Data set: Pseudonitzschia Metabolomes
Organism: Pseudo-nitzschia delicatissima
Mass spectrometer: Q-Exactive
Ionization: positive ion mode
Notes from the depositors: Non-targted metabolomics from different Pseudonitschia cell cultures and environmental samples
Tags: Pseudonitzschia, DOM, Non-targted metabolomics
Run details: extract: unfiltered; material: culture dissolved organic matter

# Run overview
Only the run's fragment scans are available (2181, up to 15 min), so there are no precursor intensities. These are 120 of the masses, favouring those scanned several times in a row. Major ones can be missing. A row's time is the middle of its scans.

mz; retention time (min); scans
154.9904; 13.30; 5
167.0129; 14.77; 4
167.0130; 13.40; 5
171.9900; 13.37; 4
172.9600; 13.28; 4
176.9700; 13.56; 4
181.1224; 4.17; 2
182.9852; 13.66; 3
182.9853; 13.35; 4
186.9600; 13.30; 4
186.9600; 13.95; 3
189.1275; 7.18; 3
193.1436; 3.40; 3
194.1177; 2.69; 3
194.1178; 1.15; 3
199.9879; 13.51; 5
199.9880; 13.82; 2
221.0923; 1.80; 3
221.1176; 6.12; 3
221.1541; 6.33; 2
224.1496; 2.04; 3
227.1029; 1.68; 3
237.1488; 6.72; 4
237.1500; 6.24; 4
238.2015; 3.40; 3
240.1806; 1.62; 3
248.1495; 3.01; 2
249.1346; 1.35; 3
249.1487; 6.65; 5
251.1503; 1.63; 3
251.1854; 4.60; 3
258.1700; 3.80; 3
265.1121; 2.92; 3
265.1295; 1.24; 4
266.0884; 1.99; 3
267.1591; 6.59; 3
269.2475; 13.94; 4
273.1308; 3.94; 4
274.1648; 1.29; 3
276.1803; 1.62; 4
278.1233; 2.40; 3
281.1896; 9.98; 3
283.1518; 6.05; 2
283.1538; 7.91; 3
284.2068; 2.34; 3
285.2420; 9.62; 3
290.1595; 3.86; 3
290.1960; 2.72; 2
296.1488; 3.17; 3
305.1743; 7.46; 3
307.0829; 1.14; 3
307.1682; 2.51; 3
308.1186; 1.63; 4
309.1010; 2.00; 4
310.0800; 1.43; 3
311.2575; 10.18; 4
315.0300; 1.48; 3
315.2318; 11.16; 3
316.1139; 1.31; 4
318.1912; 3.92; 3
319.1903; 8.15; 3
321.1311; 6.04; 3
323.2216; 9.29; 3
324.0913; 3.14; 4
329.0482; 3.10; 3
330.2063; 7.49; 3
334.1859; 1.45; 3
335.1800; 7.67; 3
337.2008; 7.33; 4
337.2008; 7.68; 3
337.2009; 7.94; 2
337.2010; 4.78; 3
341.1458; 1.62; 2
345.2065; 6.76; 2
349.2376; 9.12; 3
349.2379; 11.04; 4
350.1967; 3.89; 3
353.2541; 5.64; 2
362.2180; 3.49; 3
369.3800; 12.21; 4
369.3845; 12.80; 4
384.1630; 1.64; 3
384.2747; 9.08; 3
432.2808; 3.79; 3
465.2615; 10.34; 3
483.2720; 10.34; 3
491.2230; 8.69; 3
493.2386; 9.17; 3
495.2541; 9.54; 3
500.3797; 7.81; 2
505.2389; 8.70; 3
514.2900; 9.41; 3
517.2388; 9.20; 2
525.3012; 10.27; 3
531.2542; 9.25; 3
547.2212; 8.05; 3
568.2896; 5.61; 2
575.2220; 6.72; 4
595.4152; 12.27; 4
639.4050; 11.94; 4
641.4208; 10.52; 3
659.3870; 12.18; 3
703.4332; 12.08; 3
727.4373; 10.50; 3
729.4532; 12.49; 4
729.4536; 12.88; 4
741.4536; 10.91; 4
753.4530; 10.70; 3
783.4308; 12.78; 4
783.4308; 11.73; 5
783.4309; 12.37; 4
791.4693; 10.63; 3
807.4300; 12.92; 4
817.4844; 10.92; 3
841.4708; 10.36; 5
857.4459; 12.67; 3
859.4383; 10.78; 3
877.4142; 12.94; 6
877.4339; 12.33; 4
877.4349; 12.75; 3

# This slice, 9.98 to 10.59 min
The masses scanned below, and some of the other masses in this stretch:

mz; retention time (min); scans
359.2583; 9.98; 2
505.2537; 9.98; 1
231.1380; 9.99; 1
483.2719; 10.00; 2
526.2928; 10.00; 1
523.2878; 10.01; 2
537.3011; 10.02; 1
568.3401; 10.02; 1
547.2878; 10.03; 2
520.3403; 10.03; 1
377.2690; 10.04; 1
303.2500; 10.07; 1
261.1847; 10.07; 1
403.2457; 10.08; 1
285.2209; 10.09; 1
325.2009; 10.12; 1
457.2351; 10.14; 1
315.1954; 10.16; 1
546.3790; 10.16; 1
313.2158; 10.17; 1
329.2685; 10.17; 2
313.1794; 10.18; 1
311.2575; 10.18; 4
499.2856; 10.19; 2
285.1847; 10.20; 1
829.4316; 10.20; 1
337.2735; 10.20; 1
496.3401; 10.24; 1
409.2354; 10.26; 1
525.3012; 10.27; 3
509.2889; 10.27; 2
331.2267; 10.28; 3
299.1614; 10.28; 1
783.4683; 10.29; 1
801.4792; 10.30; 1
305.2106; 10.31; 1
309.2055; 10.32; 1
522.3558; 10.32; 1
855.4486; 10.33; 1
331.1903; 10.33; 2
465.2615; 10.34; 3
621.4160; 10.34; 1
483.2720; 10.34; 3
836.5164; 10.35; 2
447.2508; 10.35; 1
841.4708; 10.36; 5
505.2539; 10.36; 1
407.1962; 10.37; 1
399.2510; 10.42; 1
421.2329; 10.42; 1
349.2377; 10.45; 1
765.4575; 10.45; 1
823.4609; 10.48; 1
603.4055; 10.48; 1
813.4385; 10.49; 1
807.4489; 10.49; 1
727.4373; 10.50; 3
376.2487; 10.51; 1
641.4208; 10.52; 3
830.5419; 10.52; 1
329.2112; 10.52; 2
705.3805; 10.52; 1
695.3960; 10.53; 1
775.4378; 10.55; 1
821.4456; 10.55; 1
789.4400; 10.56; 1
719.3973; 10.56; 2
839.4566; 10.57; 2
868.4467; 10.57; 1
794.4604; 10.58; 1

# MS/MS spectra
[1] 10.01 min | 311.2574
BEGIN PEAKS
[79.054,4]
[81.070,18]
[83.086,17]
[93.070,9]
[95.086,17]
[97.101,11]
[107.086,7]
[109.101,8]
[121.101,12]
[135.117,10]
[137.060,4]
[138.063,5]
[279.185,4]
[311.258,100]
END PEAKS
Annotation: Composition C19H35O3+; not identified further. Confidence 1.00.
Peak assignments:
m/z 79.054 C6H7+
m/z 81.070 C6H9+
m/z 83.086 C6H11+
m/z 93.070 C7H9+
m/z 95.086 C7H11+
m/z 97.101 C7H13+
m/z 107.086 C8H11+
m/z 109.101 C8H13+
m/z 121.101 C9H13+
m/z 135.117 C10H15+
m/z 137.060 C8H9O2+
m/z 311.258 C19H35O3+ (precursor)

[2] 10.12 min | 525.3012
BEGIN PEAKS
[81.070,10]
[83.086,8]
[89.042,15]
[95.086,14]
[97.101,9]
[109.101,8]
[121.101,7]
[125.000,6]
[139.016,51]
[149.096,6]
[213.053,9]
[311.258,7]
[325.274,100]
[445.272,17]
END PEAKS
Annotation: Fragments with one fitting formula: 149.096 C10H13O+, 121.101 C9H13+, 109.101 C8H13+, 97.101 C7H13+, 95.086 C7H11+, 83.086 C6H11+, 81.070 C6H9+. No formula scored well. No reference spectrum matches.

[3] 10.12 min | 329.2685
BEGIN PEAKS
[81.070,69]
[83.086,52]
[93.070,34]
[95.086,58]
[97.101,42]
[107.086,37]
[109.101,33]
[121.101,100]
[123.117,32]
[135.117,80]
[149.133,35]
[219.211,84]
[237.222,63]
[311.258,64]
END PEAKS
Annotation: Composition C19H37O4+; not identified further. Confidence 1.00. Likely class: Glycerolipids.
Peak assignments:
m/z 81.070 C6H9+
m/z 83.086 C6H11+
m/z 93.070 C7H9+
m/z 95.086 C7H11+
m/z 97.101 C7H13+
m/z 107.086 C8H11+
m/z 109.101 C8H13+
m/z 121.101 C9H13+
m/z 123.117 C9H15+
m/z 135.117 C10H15+
m/z 149.133 C11H17+
m/z 219.211 C16H27+
m/z 237.222 C16H29O+
m/z 311.258 C19H35O3+

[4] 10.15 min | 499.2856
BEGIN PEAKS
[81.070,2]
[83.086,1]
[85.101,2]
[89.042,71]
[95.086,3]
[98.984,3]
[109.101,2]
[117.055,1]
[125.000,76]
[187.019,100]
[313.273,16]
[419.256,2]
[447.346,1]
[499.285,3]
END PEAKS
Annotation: Ion formula probably C23H48O7PS+. Confidence 0.61.
Structure candidates for C23H47O7PS [M+H]+, most likely first:
CCCCCCCCCCCCCCCC(=O)OCC(O)COP(=O)([O-])OCC[S+](C)C (in silico) (18%)
other (82%)
Peak assignments:
m/z 89.042 C4H9S+
m/z 125.000 C2H6O4P+
m/z 313.273 C19H37O3+
m/z 499.285 C23H48O7PS+ (precursor)

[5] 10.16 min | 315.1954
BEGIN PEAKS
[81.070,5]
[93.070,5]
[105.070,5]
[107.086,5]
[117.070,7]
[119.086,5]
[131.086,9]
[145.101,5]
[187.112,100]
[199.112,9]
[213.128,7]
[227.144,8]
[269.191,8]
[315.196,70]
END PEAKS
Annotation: Formula C20H26O3, ion [M+H]+. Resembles 1,4a-dimethyl-9-oxo-7-propan-2-yl-3,4,10,10a-tetrahydro-2H-phenanthrene-1-carboxylic acid (CC(C)c1ccc2c(c1)C(=O)CC1C(C)(C(=O)O)CCCC21C) but not peak for peak; possibly an isomer.
Peak assignments:
m/z 81.070 C6H9+
m/z 107.086 C8H11+
m/z 117.070 C9H9+
m/z 131.086 C10H11+
m/z 187.112 C13H15O+
m/z 199.112 C14H15O+
m/z 213.128 C15H17O+
m/z 227.144 C16H19O+
m/z 269.191 C19H25O+
m/z 315.196 C20H27O3+ (precursor)

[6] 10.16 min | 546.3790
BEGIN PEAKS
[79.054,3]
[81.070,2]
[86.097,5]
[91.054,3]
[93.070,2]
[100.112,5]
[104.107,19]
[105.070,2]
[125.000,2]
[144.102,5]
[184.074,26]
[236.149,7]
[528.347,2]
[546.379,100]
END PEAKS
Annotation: lyso-DGTS or lyso-DGTA betaine lipid; LDGTS 22:6; C32H51NO6; [M+H]+.
Peak assignments:
m/z 79.054 C6H7+
m/z 81.070 C6H9+
m/z 91.054 C7H7+
m/z 93.070 C7H9+
m/z 100.112 C6H14N+
m/z 105.070 C8H9+
m/z 144.102 C7H14NO2+
m/z 236.149 C10H22NO5+
m/z 546.379 C32H52NO6+ (precursor)

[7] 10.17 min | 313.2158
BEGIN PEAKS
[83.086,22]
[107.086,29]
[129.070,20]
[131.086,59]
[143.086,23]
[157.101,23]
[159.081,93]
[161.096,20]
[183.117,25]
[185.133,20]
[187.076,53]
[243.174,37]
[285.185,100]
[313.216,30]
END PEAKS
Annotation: Ion formula probably C21H29O2+. Confidence 0.69.
Peak assignments:
m/z 83.086 C6H11+
m/z 107.086 C8H11+
m/z 129.070 C10H9+
m/z 131.086 C10H11+
m/z 143.086 C11H11+
m/z 157.101 C12H13+
m/z 159.081 C11H11O+
m/z 161.096 C11H13O+
m/z 183.117 C14H15+
m/z 185.133 C14H17+
m/z 187.076 C12H11O2+
m/z 243.174 C17H23O+
m/z 285.185 C19H25O2+
m/z 313.216 C21H29O2+ (precursor)

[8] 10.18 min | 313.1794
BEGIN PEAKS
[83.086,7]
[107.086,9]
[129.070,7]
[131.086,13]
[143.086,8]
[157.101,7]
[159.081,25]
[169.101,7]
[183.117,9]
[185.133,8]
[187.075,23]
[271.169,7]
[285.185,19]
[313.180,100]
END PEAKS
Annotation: Composition C20H25O3+; not identified further. Confidence 0.94.
Peak assignments:
m/z 83.086 C6H11+
m/z 107.086 C8H11+
m/z 129.070 C10H9+
m/z 131.086 C10H11+
m/z 143.086 C11H11+
m/z 157.101 C12H13+
m/z 159.081 C11H11O+
m/z 169.101 C13H13+
m/z 183.117 C14H15+
m/z 185.133 C14H17+
m/z 187.075 C12H11O2+
m/z 271.169 C18H23O2+
m/z 285.185 C19H25O2+
m/z 313.180 C20H25O3+ (precursor)

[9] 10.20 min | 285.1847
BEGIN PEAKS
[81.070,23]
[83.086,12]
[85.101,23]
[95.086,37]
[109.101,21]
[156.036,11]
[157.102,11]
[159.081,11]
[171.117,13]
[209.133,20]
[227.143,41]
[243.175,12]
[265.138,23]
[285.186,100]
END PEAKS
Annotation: Composition C19H25O2+; not identified further. Confidence 0.95.
Peak assignments:
m/z 81.070 C6H9+
m/z 83.086 C6H11+
m/z 85.101 C6H13+
m/z 95.086 C7H11+
m/z 109.101 C8H13+
m/z 157.102 C12H13+
m/z 159.081 C11H11O+
m/z 171.117 C13H15+
m/z 209.133 C16H17+
m/z 227.143 C16H19O+
m/z 243.175 C17H23O+
m/z 285.186 C19H25O2+ (precursor)

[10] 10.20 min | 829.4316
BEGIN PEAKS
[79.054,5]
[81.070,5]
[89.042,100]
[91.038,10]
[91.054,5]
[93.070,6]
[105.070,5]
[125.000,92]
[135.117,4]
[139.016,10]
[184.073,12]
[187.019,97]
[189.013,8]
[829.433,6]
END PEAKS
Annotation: Fragments with one fitting formula: 93.070 C7H9+, 91.054 C7H7+, 81.070 C6H9+, 79.054 C6H7+. No formula scored well. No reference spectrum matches.

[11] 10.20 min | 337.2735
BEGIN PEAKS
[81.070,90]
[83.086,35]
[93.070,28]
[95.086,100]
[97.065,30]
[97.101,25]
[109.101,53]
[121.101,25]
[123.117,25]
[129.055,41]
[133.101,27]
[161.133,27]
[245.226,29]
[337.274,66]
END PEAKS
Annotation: Composition C21H37O3+; not identified further. Confidence 1.00.
Peak assignments:
m/z 81.070 C6H9+
m/z 83.086 C6H11+
m/z 93.070 C7H9+
m/z 95.086 C7H11+
m/z 97.065 C6H9O+
m/z 97.101 C7H13+
m/z 109.101 C8H13+
m/z 121.101 C9H13+
m/z 123.117 C9H15+
m/z 129.055 C6H9O3+
m/z 133.101 C10H13+
m/z 161.133 C12H17+
m/z 245.226 C18H29+
m/z 337.274 C21H37O3+ (precursor)

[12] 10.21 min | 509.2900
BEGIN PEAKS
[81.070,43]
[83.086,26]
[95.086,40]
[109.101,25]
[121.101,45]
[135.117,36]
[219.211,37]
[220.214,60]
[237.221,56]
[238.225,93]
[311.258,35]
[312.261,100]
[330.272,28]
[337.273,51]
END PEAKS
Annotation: Fragments with one fitting formula: 135.117 C10H15+, 121.101 C9H13+, 109.101 C8H13+, 95.086 C7H11+, 83.086 C6H11+, 81.070 C6H9+. No formula scored well. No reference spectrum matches.

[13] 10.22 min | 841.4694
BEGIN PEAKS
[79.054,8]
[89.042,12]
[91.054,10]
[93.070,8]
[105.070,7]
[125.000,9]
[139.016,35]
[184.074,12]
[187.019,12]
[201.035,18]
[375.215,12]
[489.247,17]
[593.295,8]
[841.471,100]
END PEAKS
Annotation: Fragments with one fitting formula: 105.070 C8H9+, 93.070 C7H9+, 91.054 C7H7+, 79.054 C6H7+. No formula scored well. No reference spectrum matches.

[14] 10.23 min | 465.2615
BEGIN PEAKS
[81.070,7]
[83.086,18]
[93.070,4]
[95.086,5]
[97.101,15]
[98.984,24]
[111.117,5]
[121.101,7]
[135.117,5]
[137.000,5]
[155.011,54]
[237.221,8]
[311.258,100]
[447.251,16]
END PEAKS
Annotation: Ion formula probably C22H42O8P+. Confidence 0.81.
Peak assignments:
m/z 81.070 C6H9+
m/z 83.086 C6H11+
m/z 95.086 C7H11+
m/z 97.101 C7H13+
m/z 98.984 H4O4P+
m/z 111.117 C8H15+
m/z 121.101 C9H13+
m/z 135.117 C10H15+
m/z 137.000 C3H6O4P+
m/z 155.011 C3H8O5P+
m/z 237.221 C16H29O+
m/z 311.258 C19H35O3+
m/z 447.251 C22H40O7P+

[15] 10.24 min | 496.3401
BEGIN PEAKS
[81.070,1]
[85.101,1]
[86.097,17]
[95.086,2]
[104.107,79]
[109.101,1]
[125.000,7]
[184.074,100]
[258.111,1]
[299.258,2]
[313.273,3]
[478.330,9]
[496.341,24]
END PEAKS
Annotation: Lipid: LPC 16:0 (C24H50NO7P, [M+H]+).
Peak assignments:
m/z 86.097 C5H12N+
m/z 104.107 C5H14NO+
m/z 125.000 C2H6O4P+
m/z 184.074 C5H15NO4P+
m/z 478.330 C24H49NO6P+
m/z 496.341 C24H51NO7P+ (precursor)

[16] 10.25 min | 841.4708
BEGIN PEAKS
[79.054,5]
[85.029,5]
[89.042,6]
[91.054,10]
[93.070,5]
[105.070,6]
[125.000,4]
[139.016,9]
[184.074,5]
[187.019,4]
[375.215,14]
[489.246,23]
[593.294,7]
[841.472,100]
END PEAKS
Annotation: Fragments with one fitting formula: 105.070 C8H9+, 93.070 C7H9+, 91.054 C7H7+, 85.029 C4H5O2+, 79.054 C6H7+. No formula scored well. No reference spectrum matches.

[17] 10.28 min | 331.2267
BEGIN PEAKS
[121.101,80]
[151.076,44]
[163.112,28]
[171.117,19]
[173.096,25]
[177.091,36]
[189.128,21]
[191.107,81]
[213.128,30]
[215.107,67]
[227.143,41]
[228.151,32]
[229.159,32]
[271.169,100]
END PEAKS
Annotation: Composition C21H31O3+; not identified further. Confidence 1.00.
Peak assignments:
m/z 121.101 C9H13+
m/z 151.076 C9H11O2+
m/z 163.112 C11H15O+
m/z 171.117 C13H15+
m/z 173.096 C12H13O+
m/z 177.091 C11H13O2+
m/z 189.128 C13H17O+
m/z 191.107 C12H15O2+
m/z 213.128 C15H17O+
m/z 215.107 C14H15O2+
m/z 227.143 C16H19O+
m/z 228.151 C16H20O+•
m/z 229.159 C16H21O+
m/z 271.169 C18H23O2+

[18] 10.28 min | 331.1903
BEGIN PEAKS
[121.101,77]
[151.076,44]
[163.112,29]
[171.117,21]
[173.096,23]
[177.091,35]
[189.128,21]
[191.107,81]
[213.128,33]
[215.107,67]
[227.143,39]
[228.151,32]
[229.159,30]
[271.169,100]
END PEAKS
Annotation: Composition C20H27O4+; not identified further. Confidence 0.99.
Peak assignments:
m/z 121.101 C9H13+
m/z 151.076 C9H11O2+
m/z 163.112 C11H15O+
m/z 171.117 C13H15+
m/z 173.096 C12H13O+
m/z 177.091 C11H13O2+
m/z 189.128 C13H17O+
m/z 191.107 C12H15O2+
m/z 213.128 C15H17O+
m/z 215.107 C14H15O2+
m/z 227.143 C16H19O+
m/z 228.151 C16H20O+•
m/z 229.159 C16H21O+
m/z 271.169 C18H23O2+

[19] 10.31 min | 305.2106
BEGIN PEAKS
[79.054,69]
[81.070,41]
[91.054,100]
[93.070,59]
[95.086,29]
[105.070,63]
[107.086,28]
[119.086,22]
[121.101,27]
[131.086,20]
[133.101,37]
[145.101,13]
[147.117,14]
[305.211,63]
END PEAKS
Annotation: Composition C19H29O3+; not identified further. Confidence 0.99.
Peak assignments:
m/z 79.054 C6H7+
m/z 81.070 C6H9+
m/z 91.054 C7H7+
m/z 93.070 C7H9+
m/z 95.086 C7H11+
m/z 105.070 C8H9+
m/z 107.086 C8H11+
m/z 119.086 C9H11+
m/z 121.101 C9H13+
m/z 131.086 C10H11+
m/z 133.101 C10H13+
m/z 145.101 C11H13+
m/z 147.117 C11H15+
m/z 305.211 C19H29O3+ (precursor)

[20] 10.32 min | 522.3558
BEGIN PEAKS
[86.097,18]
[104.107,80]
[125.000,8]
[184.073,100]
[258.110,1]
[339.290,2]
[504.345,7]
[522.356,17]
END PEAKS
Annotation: Fragments are those of a lysophosphatidylcholine. Mass fits LPC 18:1, C26H52NO7P, as [M+H]+.
Peak assignments:
m/z 86.097 C5H12N+
m/z 104.107 C5H14NO+
m/z 125.000 C2H6O4P+
m/z 184.073 C5H15NO4P+
m/z 504.345 C26H51NO6P+
m/z 522.356 C26H53NO7P+ (precursor)

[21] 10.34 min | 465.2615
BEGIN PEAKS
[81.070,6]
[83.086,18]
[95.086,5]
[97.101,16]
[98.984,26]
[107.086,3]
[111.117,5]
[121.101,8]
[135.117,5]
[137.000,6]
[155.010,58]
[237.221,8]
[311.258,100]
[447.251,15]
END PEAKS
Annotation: Ion formula probably C22H42O8P+. Confidence 0.81. Likely class: Glycerophospholipids.
Peak assignments:
m/z 81.070 C6H9+
m/z 83.086 C6H11+
m/z 95.086 C7H11+
m/z 97.101 C7H13+
m/z 98.984 H4O4P+
m/z 111.117 C8H15+
m/z 121.101 C9H13+
m/z 135.117 C10H15+
m/z 137.000 C3H6O4P+
m/z 155.010 C3H8O5P+
m/z 237.221 C16H29O+
m/z 311.258 C19H35O3+
m/z 447.251 C22H40O7P+

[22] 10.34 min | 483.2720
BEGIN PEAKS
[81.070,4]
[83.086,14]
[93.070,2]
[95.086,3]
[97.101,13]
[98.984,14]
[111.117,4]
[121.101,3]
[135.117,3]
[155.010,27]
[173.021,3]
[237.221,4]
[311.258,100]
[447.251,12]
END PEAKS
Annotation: Likely formula C22H43O9P ([M+H]+, ion C22H44O9P+). Confidence 0.99. Likely class: Glycerophospholipids.
Peak assignments:
m/z 83.086 C6H11+
m/z 97.101 C7H13+
m/z 98.984 H4O4P+
m/z 111.117 C8H15+
m/z 155.010 C3H8O5P+
m/z 237.221 C16H29O+
m/z 311.258 C19H35O3+
m/z 447.251 C22H40O7P+

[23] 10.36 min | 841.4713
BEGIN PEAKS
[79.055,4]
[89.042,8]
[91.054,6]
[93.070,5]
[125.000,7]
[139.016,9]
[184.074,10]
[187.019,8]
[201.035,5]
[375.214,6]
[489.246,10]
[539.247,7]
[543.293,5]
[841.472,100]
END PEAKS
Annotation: Fragments with one fitting formula: 93.070 C7H9+, 91.054 C7H7+, 79.055 C6H7+. No formula scored well. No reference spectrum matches.

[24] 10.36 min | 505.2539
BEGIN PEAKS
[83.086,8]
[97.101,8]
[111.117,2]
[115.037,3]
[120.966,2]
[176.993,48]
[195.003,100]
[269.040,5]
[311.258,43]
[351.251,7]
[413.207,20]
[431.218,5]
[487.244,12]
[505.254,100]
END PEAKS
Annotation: Elutes with scan 22, and together they fit one molecule, C22H43O9P, as [M+H]+ there and [M+Na]+ here. [M+Na]+ of LPG 16:1, C22H43O9P. Confidence 0.99.
Peak assignments:
m/z 83.086 C6H11+
m/z 97.101 C7H13+
m/z 176.993 C3H7NaO5P+
m/z 195.003 C3H9NaO6P+
m/z 311.258 C19H35O3+
m/z 351.251 C19H36NaO4+
m/z 413.207 C19H35NaO6P+
m/z 431.218 C19H37NaO7P+
m/z 487.244 C22H41NaO8P+
m/z 505.254 C22H43NaO9P+ (precursor)

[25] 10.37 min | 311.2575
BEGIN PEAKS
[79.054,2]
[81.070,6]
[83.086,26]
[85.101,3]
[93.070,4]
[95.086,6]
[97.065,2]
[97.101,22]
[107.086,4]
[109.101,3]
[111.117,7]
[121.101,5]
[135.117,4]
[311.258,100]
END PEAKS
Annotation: Composition C19H35O3+; not identified further. Confidence 1.00.
Peak assignments:
m/z 79.054 C6H7+
m/z 81.070 C6H9+
m/z 83.086 C6H11+
m/z 85.101 C6H13+
m/z 93.070 C7H9+
m/z 95.086 C7H11+
m/z 97.065 C6H9O+
m/z 97.101 C7H13+
m/z 107.086 C8H11+
m/z 109.101 C8H13+
m/z 111.117 C8H15+
m/z 121.101 C9H13+
m/z 135.117 C10H15+
m/z 311.258 C19H35O3+ (precursor)

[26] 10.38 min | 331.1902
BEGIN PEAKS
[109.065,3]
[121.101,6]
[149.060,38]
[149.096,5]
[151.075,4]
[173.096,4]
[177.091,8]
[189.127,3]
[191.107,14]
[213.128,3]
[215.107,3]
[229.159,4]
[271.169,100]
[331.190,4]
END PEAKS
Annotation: Composition C20H27O4+; not identified further. Confidence 1.00.
Peak assignments:
m/z 121.101 C9H13+
m/z 149.060 C9H9O2+
m/z 149.096 C10H13O+
m/z 177.091 C11H13O2+
m/z 191.107 C12H15O2+
m/z 229.159 C16H21O+
m/z 271.169 C18H23O2+
m/z 331.190 C20H27O4+ (precursor)

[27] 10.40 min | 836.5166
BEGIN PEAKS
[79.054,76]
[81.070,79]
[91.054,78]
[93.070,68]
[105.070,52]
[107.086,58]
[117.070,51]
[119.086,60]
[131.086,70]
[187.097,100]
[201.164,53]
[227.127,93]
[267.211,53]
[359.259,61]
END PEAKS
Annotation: Fragments with one fitting formula: 131.086 C10H11+, 119.086 C9H11+, 117.070 C9H9+, 107.086 C8H11+, 105.070 C8H9+, 93.070 C7H9+, 91.054 C7H7+, 81.070 C6H9+, 79.054 C6H7+. No formula scored well. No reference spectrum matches.

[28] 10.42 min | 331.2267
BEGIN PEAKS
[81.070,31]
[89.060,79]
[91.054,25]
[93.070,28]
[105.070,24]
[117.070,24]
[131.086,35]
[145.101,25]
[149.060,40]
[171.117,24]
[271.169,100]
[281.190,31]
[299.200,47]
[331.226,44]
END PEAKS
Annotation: Composition C21H31O3+; not identified further. Confidence 1.00.
Peak assignments:
m/z 81.070 C6H9+
m/z 91.054 C7H7+
m/z 93.070 C7H9+
m/z 105.070 C8H9+
m/z 117.070 C9H9+
m/z 131.086 C10H11+
m/z 145.101 C11H13+
m/z 149.060 C9H9O2+
m/z 171.117 C13H15+
m/z 271.169 C18H23O2+
m/z 281.190 C20H25O+
m/z 299.200 C20H27O2+
m/z 331.226 C21H31O3+ (precursor)

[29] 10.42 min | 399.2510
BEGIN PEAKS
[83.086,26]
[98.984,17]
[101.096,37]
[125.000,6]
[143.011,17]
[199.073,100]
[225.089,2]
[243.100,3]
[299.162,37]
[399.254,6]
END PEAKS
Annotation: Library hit: Tri(butoxyethyl)phosphate; C18H39O7P; [M+H]+; CCCCOCCOP(=O)(OCCOCCCC)OCCOCCCC.
Peak assignments:
m/z 83.086 C6H11+
m/z 98.984 H4O4P+
m/z 101.096 C6H13O+
m/z 125.000 C2H6O4P+
m/z 143.011 C2H8O5P+
m/z 199.073 C6H16O5P+
m/z 225.089 C8H18O5P+
m/z 243.100 C8H20O6P+
m/z 299.162 C12H28O6P+
m/z 399.254 C18H40O7P+ (precursor)

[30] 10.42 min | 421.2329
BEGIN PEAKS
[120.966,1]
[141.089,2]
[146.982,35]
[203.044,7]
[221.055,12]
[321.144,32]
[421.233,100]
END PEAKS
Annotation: Elutes with scan 29, and the two masses fit one molecule, C18H39O7P, as [M+H]+ there and [M+Na]+ here. So this ion is probably C18H39NaO7P+.
Structure candidates for C18H39O7P [M+Na]+, most likely first:
Tri(butoxyethyl)phosphate, CCCCOCCOP(=O)(OCCOCCCC)OCCOCCCC (17%)
other (83%)
Peak assignments:
m/z 141.089 C6H14NaO2+
m/z 146.982 C2H5NaO4P+
m/z 203.044 C6H13NaO4P+
m/z 221.055 C6H15NaO5P+
m/z 321.144 C12H27NaO6P+
m/z 421.233 C18H39NaO7P+ (precursor)

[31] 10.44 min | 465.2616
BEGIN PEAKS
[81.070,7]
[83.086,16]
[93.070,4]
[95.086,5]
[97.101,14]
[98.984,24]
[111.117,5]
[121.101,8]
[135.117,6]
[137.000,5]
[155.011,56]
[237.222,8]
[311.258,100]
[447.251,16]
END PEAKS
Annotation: Elutes with scan 22, and the two masses fit one molecule, C22H43O9P, as [M+H]+ there and [M+H-H2O]+ here. That would make the ion C22H42O8P+.
Peak assignments:
m/z 81.070 C6H9+
m/z 83.086 C6H11+
m/z 93.070 C7H9+
m/z 95.086 C7H11+
m/z 97.101 C7H13+
m/z 98.984 H4O4P+
m/z 111.117 C8H15+
m/z 121.101 C9H13+
m/z 135.117 C10H15+
m/z 137.000 C3H6O4P+
m/z 155.011 C3H8O5P+
m/z 237.222 C16H29O+
m/z 311.258 C19H35O3+
m/z 447.251 C22H40O7P+

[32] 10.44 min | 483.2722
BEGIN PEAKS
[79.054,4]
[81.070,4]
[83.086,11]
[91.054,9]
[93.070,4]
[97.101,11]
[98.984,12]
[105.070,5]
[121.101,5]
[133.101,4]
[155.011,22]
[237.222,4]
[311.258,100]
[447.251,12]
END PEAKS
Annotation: Elutes with scan 24, and the two masses fit one molecule, C22H43O9P, as [M+Na]+ there and [M+H]+ here. That would make the ion C22H44O9P+.
Peak assignments:
m/z 81.070 C6H9+
m/z 83.086 C6H11+
m/z 91.054 C7H7+
m/z 97.101 C7H13+
m/z 98.984 H4O4P+
m/z 105.070 C8H9+
m/z 121.101 C9H13+
m/z 133.101 C10H13+
m/z 155.011 C3H8O5P+
m/z 237.222 C16H29O+
m/z 311.258 C19H35O3+
m/z 447.251 C22H40O7P+

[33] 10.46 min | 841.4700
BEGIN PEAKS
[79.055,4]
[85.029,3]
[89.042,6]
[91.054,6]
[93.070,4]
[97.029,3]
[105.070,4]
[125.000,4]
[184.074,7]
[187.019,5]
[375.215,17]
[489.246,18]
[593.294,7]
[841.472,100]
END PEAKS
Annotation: Fragments with one fitting formula: 105.070 C8H9+, 97.029 C5H5O2+, 93.070 C7H9+, 91.054 C7H7+, 85.029 C4H5O2+, 79.055 C6H7+. No formula scored well. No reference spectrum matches.

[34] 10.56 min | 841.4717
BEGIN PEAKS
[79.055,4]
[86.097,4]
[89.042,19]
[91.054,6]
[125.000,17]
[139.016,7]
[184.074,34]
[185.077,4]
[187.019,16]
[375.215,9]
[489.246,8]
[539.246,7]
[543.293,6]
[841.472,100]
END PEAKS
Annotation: Fragments with one fitting formula: 91.054 C7H7+, 86.097 C5H12N+, 79.055 C6H7+. No formula scored well. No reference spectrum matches.

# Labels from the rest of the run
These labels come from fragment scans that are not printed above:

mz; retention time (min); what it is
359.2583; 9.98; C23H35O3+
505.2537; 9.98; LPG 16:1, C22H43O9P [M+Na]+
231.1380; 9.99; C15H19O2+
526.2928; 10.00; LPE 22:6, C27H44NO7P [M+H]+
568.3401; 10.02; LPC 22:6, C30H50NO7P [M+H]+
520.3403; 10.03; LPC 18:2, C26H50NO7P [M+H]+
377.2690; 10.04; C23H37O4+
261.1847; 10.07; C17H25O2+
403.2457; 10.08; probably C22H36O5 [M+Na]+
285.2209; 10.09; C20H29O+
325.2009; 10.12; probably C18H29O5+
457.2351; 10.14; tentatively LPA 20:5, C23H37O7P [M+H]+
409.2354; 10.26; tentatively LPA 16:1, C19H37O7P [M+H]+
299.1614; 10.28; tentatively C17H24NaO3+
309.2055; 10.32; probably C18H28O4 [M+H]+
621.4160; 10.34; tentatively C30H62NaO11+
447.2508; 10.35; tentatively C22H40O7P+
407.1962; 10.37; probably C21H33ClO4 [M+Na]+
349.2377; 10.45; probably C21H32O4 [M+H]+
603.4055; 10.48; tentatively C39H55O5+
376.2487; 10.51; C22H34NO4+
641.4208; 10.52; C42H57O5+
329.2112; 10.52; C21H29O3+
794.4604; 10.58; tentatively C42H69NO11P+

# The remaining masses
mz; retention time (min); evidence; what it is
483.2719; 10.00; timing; probably [M+H]+ of the molecule that gives 505.2537 (LPG 16:1)
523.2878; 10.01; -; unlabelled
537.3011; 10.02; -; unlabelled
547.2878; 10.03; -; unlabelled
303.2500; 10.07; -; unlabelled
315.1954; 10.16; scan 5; tentatively 1,4a-dimethyl-9-oxo-7-propan-2-yl-3,4,10,10a-tetrahydro-2H-phenanthrene-1-carboxylic acid or an isomer, C20H26O3 [M+H]+
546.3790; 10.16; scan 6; LDGTS 22:6, C32H51NO6 [M+H]+
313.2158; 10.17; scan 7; tentatively C21H29O2+
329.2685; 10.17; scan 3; C19H37O4+
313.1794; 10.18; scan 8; C20H25O3+
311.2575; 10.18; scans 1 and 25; C19H35O3+
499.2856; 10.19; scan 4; tentatively C23H48O7PS+
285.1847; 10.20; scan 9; C19H25O2+
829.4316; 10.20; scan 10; unlabelled
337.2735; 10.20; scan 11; C21H37O3+
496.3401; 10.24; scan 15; LPC 16:0, C24H50NO7P [M+H]+
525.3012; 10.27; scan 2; unlabelled
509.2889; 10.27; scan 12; unlabelled
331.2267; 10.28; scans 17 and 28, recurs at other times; C21H31O3+ (perhaps background, or a peak's tail)
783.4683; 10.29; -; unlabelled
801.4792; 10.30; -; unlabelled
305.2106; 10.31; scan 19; C19H29O3+
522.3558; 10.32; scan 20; LPC 18:1, C26H52NO7P [M+H]+
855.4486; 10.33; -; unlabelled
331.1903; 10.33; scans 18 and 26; C20H27O4+
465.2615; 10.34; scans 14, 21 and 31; tentatively C22H42O8P+
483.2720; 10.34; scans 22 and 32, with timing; probably [M+H]+ of the molecule that gives 505.2539 (LPG 16:1)
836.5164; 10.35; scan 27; unlabelled
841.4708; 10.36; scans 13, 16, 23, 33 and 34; unlabelled
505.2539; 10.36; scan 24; LPG 16:1, C22H43O9P [M+Na]+
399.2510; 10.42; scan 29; putatively Tri(butoxyethyl)phosphate, C18H39O7P [M+H]+, usually a lab contaminant
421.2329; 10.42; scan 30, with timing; probably [M+Na]+ of the molecule that gives 399.2510 (putatively Tri(butoxyethyl)phosphate), usually a lab contaminant
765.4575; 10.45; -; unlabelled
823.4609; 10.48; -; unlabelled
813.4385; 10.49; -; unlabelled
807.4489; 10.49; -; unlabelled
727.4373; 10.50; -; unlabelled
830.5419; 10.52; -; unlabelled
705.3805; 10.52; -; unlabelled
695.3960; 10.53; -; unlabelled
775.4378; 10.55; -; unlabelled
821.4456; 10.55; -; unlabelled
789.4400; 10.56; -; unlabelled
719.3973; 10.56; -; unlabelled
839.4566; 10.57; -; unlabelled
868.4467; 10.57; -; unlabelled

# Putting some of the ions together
- At 9.98 min, 2 masses probably come from one molecule, LPG 16:1 (C22H43O9P): 505.2537 [M+Na]+ and 483.2719 [M+H]+.
- At 10.36 min, 2 masses probably come from one molecule, LPG 16:1 (C22H43O9P): 505.2539 [M+Na]+ and 483.2720 [M+H]+.
- At 10.42 min, 2 masses probably come from one molecule, putatively Tri(butoxyethyl)phosphate (C18H39O7P), usually a lab contaminant: 399.2510 [M+H]+ and 421.2329 [M+Na]+.